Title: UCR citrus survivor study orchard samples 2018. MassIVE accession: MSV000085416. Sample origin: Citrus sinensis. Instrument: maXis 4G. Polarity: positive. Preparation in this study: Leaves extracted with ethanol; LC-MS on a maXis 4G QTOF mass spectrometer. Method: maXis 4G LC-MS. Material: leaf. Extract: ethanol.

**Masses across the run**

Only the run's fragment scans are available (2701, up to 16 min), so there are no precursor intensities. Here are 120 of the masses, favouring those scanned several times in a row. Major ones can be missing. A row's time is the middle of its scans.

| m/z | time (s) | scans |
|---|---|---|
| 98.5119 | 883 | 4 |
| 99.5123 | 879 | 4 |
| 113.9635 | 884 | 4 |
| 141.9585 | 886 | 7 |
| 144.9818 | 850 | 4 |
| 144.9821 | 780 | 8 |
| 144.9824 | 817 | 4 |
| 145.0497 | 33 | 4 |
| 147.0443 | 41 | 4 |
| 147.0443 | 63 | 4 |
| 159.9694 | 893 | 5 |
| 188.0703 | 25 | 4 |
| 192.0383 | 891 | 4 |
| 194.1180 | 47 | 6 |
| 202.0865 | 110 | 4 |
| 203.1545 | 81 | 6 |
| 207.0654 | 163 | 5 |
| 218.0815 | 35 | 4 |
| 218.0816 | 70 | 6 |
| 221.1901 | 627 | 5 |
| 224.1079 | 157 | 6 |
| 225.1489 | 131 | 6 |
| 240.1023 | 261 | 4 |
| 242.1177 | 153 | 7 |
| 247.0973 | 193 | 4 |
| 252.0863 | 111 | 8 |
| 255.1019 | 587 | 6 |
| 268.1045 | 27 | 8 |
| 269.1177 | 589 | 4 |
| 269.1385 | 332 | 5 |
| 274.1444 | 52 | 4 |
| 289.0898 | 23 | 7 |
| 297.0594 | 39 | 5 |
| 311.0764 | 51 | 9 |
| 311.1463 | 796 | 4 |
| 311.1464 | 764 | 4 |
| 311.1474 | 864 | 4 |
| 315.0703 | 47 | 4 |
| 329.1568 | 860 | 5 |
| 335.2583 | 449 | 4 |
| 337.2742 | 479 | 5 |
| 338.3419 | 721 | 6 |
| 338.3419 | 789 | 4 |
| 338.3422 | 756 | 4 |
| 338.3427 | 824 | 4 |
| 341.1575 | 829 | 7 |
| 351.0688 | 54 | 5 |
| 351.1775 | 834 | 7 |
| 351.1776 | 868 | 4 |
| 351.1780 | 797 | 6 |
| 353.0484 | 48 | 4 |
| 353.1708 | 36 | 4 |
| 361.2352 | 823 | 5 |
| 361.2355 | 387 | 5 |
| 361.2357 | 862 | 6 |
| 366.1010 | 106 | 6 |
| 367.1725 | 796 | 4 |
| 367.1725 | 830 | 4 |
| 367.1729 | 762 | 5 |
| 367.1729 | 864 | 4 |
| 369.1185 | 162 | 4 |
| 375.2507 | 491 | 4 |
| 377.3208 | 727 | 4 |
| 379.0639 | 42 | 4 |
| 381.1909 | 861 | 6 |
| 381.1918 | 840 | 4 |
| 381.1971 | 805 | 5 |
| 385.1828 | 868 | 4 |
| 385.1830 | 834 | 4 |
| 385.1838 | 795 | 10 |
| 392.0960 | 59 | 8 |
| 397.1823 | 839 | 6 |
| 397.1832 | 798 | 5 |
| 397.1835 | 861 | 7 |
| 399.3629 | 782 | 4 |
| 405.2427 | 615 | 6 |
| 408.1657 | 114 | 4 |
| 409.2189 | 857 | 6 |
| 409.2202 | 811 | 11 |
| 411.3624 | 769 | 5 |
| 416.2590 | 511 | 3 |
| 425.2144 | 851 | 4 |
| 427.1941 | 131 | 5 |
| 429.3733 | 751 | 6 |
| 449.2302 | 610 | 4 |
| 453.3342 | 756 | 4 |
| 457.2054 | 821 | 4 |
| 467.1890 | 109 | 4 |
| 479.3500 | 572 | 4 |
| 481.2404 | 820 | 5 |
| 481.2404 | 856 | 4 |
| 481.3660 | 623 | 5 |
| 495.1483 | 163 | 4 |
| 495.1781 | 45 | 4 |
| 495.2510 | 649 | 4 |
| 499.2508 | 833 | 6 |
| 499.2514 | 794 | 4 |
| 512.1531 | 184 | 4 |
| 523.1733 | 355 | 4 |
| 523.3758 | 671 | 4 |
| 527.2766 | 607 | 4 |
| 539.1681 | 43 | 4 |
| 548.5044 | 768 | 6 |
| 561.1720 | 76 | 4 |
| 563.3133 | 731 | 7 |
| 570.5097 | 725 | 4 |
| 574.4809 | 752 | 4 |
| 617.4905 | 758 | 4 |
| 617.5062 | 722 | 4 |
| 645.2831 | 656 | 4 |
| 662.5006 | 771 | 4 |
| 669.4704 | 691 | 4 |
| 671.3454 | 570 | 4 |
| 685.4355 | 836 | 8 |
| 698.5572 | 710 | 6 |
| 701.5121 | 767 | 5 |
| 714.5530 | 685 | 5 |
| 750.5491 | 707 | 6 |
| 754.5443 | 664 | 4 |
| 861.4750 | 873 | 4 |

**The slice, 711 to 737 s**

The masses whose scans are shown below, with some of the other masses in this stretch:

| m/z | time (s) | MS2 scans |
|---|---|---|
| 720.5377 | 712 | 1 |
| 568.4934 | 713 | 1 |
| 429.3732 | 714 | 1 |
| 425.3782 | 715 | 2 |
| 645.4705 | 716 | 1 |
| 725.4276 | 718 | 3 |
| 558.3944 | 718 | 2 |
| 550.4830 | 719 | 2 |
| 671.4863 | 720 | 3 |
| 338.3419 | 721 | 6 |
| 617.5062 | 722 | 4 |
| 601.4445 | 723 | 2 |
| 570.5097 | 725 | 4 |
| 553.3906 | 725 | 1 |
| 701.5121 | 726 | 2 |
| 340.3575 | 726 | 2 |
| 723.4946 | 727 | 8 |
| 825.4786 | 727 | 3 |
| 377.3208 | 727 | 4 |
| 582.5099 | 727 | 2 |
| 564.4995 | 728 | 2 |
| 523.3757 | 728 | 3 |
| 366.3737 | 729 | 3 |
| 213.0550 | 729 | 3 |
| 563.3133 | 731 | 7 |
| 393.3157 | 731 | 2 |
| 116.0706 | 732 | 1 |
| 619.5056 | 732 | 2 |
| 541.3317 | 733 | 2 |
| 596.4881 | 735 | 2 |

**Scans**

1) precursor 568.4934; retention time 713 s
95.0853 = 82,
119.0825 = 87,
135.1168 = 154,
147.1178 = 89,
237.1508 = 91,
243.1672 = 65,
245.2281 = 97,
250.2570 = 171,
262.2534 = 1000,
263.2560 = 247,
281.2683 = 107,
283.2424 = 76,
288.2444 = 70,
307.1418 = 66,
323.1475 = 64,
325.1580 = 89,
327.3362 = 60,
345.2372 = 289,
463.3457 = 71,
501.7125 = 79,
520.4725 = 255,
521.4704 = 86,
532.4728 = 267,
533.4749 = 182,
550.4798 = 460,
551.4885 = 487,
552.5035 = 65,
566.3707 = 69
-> The ion is C34H66NO5+. A better scan would help confirm this. Estimated probability 0.91.

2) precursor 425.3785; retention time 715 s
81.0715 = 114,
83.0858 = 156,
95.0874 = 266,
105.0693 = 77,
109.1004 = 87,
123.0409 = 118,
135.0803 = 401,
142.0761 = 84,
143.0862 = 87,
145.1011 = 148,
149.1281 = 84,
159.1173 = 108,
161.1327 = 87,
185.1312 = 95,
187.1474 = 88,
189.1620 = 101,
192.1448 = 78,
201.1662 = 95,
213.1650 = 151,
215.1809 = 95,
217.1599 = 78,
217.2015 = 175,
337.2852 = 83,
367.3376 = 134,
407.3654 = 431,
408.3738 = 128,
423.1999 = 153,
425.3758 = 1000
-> The ion is C30H49O+. Estimated probability 0.98. Likely class: Steroids and steroid derivatives.

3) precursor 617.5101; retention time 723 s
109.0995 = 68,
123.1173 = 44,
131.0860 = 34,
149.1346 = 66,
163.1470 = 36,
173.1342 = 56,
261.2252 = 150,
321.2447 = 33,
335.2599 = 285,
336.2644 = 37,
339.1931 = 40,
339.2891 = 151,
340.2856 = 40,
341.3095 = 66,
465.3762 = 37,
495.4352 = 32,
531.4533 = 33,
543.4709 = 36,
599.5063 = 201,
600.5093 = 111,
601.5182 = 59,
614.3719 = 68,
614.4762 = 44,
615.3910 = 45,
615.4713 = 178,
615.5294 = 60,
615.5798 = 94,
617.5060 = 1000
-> Fragments with one fitting formula: 131.0860 C10H11+, 123.1173 C9H15+.

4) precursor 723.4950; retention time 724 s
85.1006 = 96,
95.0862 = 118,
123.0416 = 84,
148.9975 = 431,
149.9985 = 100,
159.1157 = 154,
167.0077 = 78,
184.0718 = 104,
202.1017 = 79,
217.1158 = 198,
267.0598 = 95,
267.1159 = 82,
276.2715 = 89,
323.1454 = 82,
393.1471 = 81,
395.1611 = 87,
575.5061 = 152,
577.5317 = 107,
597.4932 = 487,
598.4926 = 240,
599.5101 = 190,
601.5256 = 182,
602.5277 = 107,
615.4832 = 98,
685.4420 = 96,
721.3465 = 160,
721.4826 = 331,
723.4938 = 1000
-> Best ion formula, uncertain: C41H72O8P+. A better scan would help confirm this.

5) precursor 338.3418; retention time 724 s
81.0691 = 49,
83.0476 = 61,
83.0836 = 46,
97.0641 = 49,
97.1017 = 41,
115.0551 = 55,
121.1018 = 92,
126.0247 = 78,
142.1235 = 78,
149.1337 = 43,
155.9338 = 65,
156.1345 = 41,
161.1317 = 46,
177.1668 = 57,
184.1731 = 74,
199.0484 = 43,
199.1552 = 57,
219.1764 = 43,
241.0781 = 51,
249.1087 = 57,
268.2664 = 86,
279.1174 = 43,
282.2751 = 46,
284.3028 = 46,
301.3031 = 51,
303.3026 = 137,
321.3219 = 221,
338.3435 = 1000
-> Best ion formula, uncertain: C22H44NO+.

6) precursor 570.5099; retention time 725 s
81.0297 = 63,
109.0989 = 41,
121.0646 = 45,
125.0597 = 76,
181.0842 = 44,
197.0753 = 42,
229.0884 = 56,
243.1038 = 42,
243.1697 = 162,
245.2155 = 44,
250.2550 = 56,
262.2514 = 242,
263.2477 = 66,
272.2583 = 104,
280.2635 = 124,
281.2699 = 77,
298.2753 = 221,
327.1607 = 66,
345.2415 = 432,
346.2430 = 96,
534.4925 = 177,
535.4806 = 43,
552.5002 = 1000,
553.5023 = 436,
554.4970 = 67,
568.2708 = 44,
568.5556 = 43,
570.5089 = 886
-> Likely the lipid Cer 34:1;O4 (C34H67NO5, [M+H]+). A better scan would help confirm this. Estimated probability 0.70.

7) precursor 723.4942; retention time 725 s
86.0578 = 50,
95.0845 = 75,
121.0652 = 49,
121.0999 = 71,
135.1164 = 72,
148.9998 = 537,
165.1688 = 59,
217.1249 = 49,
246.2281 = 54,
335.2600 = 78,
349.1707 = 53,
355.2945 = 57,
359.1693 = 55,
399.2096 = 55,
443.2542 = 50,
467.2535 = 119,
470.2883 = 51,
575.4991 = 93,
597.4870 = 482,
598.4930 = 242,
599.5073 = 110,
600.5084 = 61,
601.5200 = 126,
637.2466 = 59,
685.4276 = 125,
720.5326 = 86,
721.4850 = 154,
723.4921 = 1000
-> C39H73NaO8P+; most likely C39H73O8P as [M+Na]+. No structure assigned. Estimated probability 0.75.
Possible structures for C39H73O8P [M+Na]+ (probability):
  0.20 1-palmitoyl-2-linoleoyl-glycero-3-phosphoethanol, CCCCCC=CCC=CCCCCCCCC(=O)OC(COC(=O)CCCCCCCCCCCCCCC)COP(=O)(O)OCC
  0.09 CCCCC=CCC=CCCCCCCCC(=O)OC(COC(=O)CCCCCCCCCCCCCCCC)COP(=O)(O)OCC
  0.04 CCCCC=CCCCCCCCC(=O)OCC(COP(=O)(O)OCC)OC(=O)CCCCCCCCCC=CCCCCCCCC
  0.03 CCCCCC=CCCCCCCCC(=O)OCC(COP(=O)(O)OCC)OC(=O)CCCCCCCC=CCCCCCCCCC
  0.64 not listed

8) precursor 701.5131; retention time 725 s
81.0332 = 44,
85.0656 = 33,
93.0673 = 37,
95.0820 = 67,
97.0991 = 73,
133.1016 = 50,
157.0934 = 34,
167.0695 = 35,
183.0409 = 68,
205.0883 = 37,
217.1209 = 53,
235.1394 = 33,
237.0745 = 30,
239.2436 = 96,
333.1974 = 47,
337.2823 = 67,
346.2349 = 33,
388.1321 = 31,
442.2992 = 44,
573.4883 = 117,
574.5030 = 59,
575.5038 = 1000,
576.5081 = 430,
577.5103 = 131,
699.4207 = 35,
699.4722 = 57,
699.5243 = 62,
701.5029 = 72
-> C39H74O8P+; most likely C39H73O8P as [M+H]+. No structure assigned. Estimated probability 0.94.
Possible structures for C39H73O8P [M+H]+ (probability):
  0.15 1-palmitoyl-2-linoleoyl-glycero-3-phosphoethanol, CCCCCC=CCC=CCCCCCCCC(=O)OC(COC(=O)CCCCCCCCCCCCCCC)COP(=O)(O)OCC
  0.07 CCCCCCCC=CCCCCCCCC(=O)OCC(COP(=O)(O)OCC)OC(=O)CCCCCCCC=CCCCCCCC
  0.06 CCCCCC=CCCCCCCCC(=O)OCC(COP(=O)(O)OCC)OC(=O)CCCCCCCC=CCCCCCCCCC
  0.05 CCCC=CCCCCCCCC(=O)OCC(COP(=O)(O)OCC)OC(=O)CCCCCCCCCC=CCCCCCCCCC
  0.04 CCCCC=CCCCCCCCC(=O)OCC(COP(=O)(O)OCC)OC(=O)CCCCCCCCCC=CCCCCCCCC
  0.63 not listed

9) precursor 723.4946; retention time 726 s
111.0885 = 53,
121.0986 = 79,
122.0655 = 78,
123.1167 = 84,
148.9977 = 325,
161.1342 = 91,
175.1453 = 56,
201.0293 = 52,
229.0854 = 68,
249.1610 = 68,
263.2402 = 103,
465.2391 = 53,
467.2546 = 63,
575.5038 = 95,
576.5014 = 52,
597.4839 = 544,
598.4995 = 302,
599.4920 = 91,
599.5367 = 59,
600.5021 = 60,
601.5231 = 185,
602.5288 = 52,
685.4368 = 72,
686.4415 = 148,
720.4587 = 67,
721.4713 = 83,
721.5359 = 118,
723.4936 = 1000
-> C39H73NaO8P+; most likely C39H73O8P as [M+Na]+. No structure assigned. Estimated probability 0.72.
Possible structures for C39H73O8P [M+Na]+ (probability):
  0.21 1-palmitoyl-2-linoleoyl-glycero-3-phosphoethanol, CCCCCC=CCC=CCCCCCCCC(=O)OC(COC(=O)CCCCCCCCCCCCCCC)COP(=O)(O)OCC
  0.08 CCCCC=CCC=CCCCCCCCC(=O)OC(COC(=O)CCCCCCCCCCCCCCCC)COP(=O)(O)OCC
  0.71 not listed

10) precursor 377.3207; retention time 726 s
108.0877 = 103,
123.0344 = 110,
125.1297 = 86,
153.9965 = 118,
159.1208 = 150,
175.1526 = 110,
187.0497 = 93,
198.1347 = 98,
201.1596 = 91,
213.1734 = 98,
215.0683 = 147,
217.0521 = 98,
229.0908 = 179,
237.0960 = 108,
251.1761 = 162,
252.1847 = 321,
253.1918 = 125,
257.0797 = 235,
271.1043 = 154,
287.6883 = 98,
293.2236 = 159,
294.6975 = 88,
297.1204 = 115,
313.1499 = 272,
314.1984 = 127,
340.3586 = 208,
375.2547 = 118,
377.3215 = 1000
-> Best ion formula, uncertain: C28H41+. Much of the strong signal is not assigned to this ion.

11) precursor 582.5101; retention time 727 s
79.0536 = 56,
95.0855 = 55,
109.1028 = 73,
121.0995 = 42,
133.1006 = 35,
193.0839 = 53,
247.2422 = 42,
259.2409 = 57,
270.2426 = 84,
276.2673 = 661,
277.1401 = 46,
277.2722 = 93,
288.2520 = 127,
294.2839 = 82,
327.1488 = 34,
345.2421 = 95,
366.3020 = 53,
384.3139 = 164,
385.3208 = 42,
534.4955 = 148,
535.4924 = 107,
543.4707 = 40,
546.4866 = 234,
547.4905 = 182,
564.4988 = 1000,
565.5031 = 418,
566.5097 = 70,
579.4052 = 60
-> A weak lead: Cer 35:2;O4, C35H67NO5, [M+H]+. Estimated probability 0.52.

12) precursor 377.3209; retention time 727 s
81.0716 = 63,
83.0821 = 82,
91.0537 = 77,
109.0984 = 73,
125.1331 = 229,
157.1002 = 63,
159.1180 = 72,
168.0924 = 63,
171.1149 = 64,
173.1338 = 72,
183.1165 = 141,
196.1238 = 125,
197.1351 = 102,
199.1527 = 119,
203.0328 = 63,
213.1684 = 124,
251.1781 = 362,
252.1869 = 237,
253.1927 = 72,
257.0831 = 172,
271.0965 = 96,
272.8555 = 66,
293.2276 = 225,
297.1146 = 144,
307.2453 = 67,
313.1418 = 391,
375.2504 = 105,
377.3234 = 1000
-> Fragments with one fitting formula: 125.1331 C9H17+, 91.0537 C7H7+.

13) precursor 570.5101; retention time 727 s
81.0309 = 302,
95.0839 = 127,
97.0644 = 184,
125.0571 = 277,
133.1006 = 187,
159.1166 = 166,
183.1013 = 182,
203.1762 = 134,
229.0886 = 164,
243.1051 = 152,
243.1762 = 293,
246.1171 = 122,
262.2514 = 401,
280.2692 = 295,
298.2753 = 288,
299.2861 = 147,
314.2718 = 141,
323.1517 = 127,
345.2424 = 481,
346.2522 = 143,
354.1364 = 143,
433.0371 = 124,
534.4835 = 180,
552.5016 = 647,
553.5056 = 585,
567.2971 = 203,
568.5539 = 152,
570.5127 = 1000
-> The ion is C34H68NO5+.

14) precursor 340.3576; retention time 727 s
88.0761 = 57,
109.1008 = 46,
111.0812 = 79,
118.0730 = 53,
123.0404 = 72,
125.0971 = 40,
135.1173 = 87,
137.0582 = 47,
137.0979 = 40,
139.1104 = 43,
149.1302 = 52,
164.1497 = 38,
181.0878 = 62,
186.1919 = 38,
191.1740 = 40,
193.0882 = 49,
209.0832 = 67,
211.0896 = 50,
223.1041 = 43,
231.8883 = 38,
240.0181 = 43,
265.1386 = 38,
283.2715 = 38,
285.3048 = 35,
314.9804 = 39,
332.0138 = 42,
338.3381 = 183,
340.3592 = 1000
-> Best ion formula, uncertain: C22H46NO+. A better scan would help confirm this.

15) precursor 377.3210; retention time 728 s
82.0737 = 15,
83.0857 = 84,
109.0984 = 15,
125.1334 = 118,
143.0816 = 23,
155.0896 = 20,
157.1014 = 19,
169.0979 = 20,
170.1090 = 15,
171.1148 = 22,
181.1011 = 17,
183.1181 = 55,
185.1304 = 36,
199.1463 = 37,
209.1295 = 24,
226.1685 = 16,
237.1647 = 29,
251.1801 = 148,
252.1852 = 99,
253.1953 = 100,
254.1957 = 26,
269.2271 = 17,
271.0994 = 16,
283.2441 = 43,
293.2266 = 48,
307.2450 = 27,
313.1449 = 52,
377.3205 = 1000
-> Best ion formula, uncertain: C28H41+. A better scan would help confirm this. Estimated probability 0.82.

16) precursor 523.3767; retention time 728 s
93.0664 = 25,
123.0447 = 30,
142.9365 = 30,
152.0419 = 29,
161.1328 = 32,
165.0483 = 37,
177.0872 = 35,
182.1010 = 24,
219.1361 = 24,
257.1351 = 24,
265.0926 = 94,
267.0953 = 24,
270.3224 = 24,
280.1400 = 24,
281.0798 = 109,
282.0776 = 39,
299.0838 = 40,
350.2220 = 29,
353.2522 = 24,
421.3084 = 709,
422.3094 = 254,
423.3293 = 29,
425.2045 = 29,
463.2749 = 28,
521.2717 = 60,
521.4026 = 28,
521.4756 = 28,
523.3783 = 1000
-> Best ion formula, uncertain: C32H52NaO4+. Estimated probability 0.84. Likely class: Steroids and steroid derivatives.

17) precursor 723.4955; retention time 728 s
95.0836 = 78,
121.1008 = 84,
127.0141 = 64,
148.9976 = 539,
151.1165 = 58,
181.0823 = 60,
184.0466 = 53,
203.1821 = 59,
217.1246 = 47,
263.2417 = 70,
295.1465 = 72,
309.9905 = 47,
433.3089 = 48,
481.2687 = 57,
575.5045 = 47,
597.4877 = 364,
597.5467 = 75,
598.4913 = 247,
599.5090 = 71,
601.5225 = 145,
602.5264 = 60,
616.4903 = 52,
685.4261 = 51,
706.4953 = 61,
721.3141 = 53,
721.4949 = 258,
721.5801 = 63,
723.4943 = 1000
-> C39H73NaO8P+; most likely C39H73O8P as [M+Na]+. No structure assigned. Estimated probability 0.77.
Possible structures for C39H73O8P [M+Na]+ (probability):
  0.20 1-palmitoyl-2-linoleoyl-glycero-3-phosphoethanol, CCCCCC=CCC=CCCCCCCCC(=O)OC(COC(=O)CCCCCCCCCCCCCCC)COP(=O)(O)OCC
  0.12 CCCCC=CCC=CCCCCCCCC(=O)OC(COC(=O)CCCCCCCCCCCCCCCC)COP(=O)(O)OCC
  0.10 CCCC=CCC=CCCCCCCCC(=O)OC(COC(=O)CCCCCCCCCCCCCCCCC)COP(=O)(O)OCC
  0.09 CCCCCC=CCC=CCCCCCCCC(=O)OC(COC(=O)C(C)CCCCCCCCCCCCC)COP(=O)(O)OCC
  0.49 not listed

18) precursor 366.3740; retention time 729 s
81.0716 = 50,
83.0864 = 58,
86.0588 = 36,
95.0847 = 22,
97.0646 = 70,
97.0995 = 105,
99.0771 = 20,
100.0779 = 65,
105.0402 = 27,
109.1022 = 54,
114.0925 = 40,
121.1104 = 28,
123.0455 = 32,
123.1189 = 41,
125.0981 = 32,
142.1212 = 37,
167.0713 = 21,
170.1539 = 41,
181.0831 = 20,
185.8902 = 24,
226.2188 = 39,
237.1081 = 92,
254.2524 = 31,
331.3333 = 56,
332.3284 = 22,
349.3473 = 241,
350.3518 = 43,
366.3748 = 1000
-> Likely the lipid FA 24:1 amide (C24H47NO, [M+H]+).

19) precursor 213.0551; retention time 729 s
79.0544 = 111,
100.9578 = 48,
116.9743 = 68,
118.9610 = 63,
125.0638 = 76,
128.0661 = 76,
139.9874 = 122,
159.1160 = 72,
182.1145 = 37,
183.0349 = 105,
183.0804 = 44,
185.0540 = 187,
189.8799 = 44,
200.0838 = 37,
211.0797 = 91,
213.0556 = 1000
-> Best ion formula, uncertain: C13H9O3+. A better scan would help confirm this.

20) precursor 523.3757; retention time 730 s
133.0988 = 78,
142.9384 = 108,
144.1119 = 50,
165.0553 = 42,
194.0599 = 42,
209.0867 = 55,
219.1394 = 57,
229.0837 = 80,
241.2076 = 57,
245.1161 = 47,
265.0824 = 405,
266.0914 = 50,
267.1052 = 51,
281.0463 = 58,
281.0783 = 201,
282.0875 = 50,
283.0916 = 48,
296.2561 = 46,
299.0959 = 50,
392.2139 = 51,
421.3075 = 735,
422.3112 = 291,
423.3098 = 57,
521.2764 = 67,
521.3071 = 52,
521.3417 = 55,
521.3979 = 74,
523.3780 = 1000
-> Best ion formula, uncertain: C32H52NaO4+. Estimated probability 0.83.

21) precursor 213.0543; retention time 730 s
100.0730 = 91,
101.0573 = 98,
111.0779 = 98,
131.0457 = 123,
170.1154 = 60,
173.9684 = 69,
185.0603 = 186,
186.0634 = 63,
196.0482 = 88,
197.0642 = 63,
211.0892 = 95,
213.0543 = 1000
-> The ion is C13H9O3+. A better scan would help confirm this.

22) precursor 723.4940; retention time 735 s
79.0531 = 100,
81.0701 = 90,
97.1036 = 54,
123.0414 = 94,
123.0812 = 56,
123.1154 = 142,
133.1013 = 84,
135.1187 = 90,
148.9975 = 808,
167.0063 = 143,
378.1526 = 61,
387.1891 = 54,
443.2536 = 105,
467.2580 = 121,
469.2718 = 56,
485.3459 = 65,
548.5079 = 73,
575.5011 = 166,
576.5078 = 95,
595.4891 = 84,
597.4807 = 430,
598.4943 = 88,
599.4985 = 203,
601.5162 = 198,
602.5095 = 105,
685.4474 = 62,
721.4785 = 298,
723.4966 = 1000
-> C39H73NaO8P+; most likely C39H73O8P as [M+Na]+. No structure assigned. Estimated probability 0.82.
Possible structures for C39H73O8P [M+Na]+ (probability):
  0.19 1-palmitoyl-2-linoleoyl-glycero-3-phosphoethanol, CCCCCC=CCC=CCCCCCCCC(=O)OC(COC(=O)CCCCCCCCCCCCCCC)COP(=O)(O)OCC
  0.12 CCCCCC=CCC=CCCCCCCCC(=O)OC(COC(=O)C(C)CCCCCCCCCCCCC)COP(=O)(O)OCC
  0.10 CCCCC=CCC=CCCCCCCCC(=O)OC(COC(=O)CCCCCCCCCCCCCCCC)COP(=O)(O)OCC
  0.09 CCCC=CCC=CCCCCCCCC(=O)OC(COC(=O)CCCCCCCCCCCCCCCCC)COP(=O)(O)OCC
  0.50 not listed

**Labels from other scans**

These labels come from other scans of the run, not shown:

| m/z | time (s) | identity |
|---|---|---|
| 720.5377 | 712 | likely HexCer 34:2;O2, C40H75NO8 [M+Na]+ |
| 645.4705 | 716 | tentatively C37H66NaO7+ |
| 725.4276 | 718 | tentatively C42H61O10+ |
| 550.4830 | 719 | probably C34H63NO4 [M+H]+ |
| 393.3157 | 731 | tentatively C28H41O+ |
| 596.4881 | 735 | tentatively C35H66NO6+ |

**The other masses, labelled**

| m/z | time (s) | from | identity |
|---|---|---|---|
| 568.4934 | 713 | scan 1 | probably C34H66NO5+ |
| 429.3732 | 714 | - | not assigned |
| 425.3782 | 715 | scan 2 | C30H49O+ |
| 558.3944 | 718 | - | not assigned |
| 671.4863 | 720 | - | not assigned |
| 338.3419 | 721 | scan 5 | tentatively C22H44NO+ |
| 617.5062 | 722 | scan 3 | not assigned |
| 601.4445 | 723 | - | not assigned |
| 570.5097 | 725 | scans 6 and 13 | likely Cer 34:1;O4, C34H67NO5 [M+H]+ |
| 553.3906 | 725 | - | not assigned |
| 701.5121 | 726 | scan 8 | probably C39H73O8P [M+H]+ |
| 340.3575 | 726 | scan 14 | tentatively C22H46NO+ |
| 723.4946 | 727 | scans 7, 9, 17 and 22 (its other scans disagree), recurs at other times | probably C39H73O8P [M+Na]+ (perhaps background, or a peak's tail) |
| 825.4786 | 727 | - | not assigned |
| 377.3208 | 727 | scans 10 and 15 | tentatively C28H41+ (the spectrum may be mixed) |
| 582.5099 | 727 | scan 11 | tentatively Cer 35:2;O4, C35H67NO5 [M+H]+ |
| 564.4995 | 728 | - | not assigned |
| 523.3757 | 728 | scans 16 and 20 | tentatively C32H52NaO4+ |
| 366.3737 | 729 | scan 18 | likely FA 24:1 amide, C24H47NO [M+H]+, usually a lab contaminant |
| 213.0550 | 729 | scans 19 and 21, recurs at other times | tentatively C13H9O3+ (perhaps background, or a peak's tail) |
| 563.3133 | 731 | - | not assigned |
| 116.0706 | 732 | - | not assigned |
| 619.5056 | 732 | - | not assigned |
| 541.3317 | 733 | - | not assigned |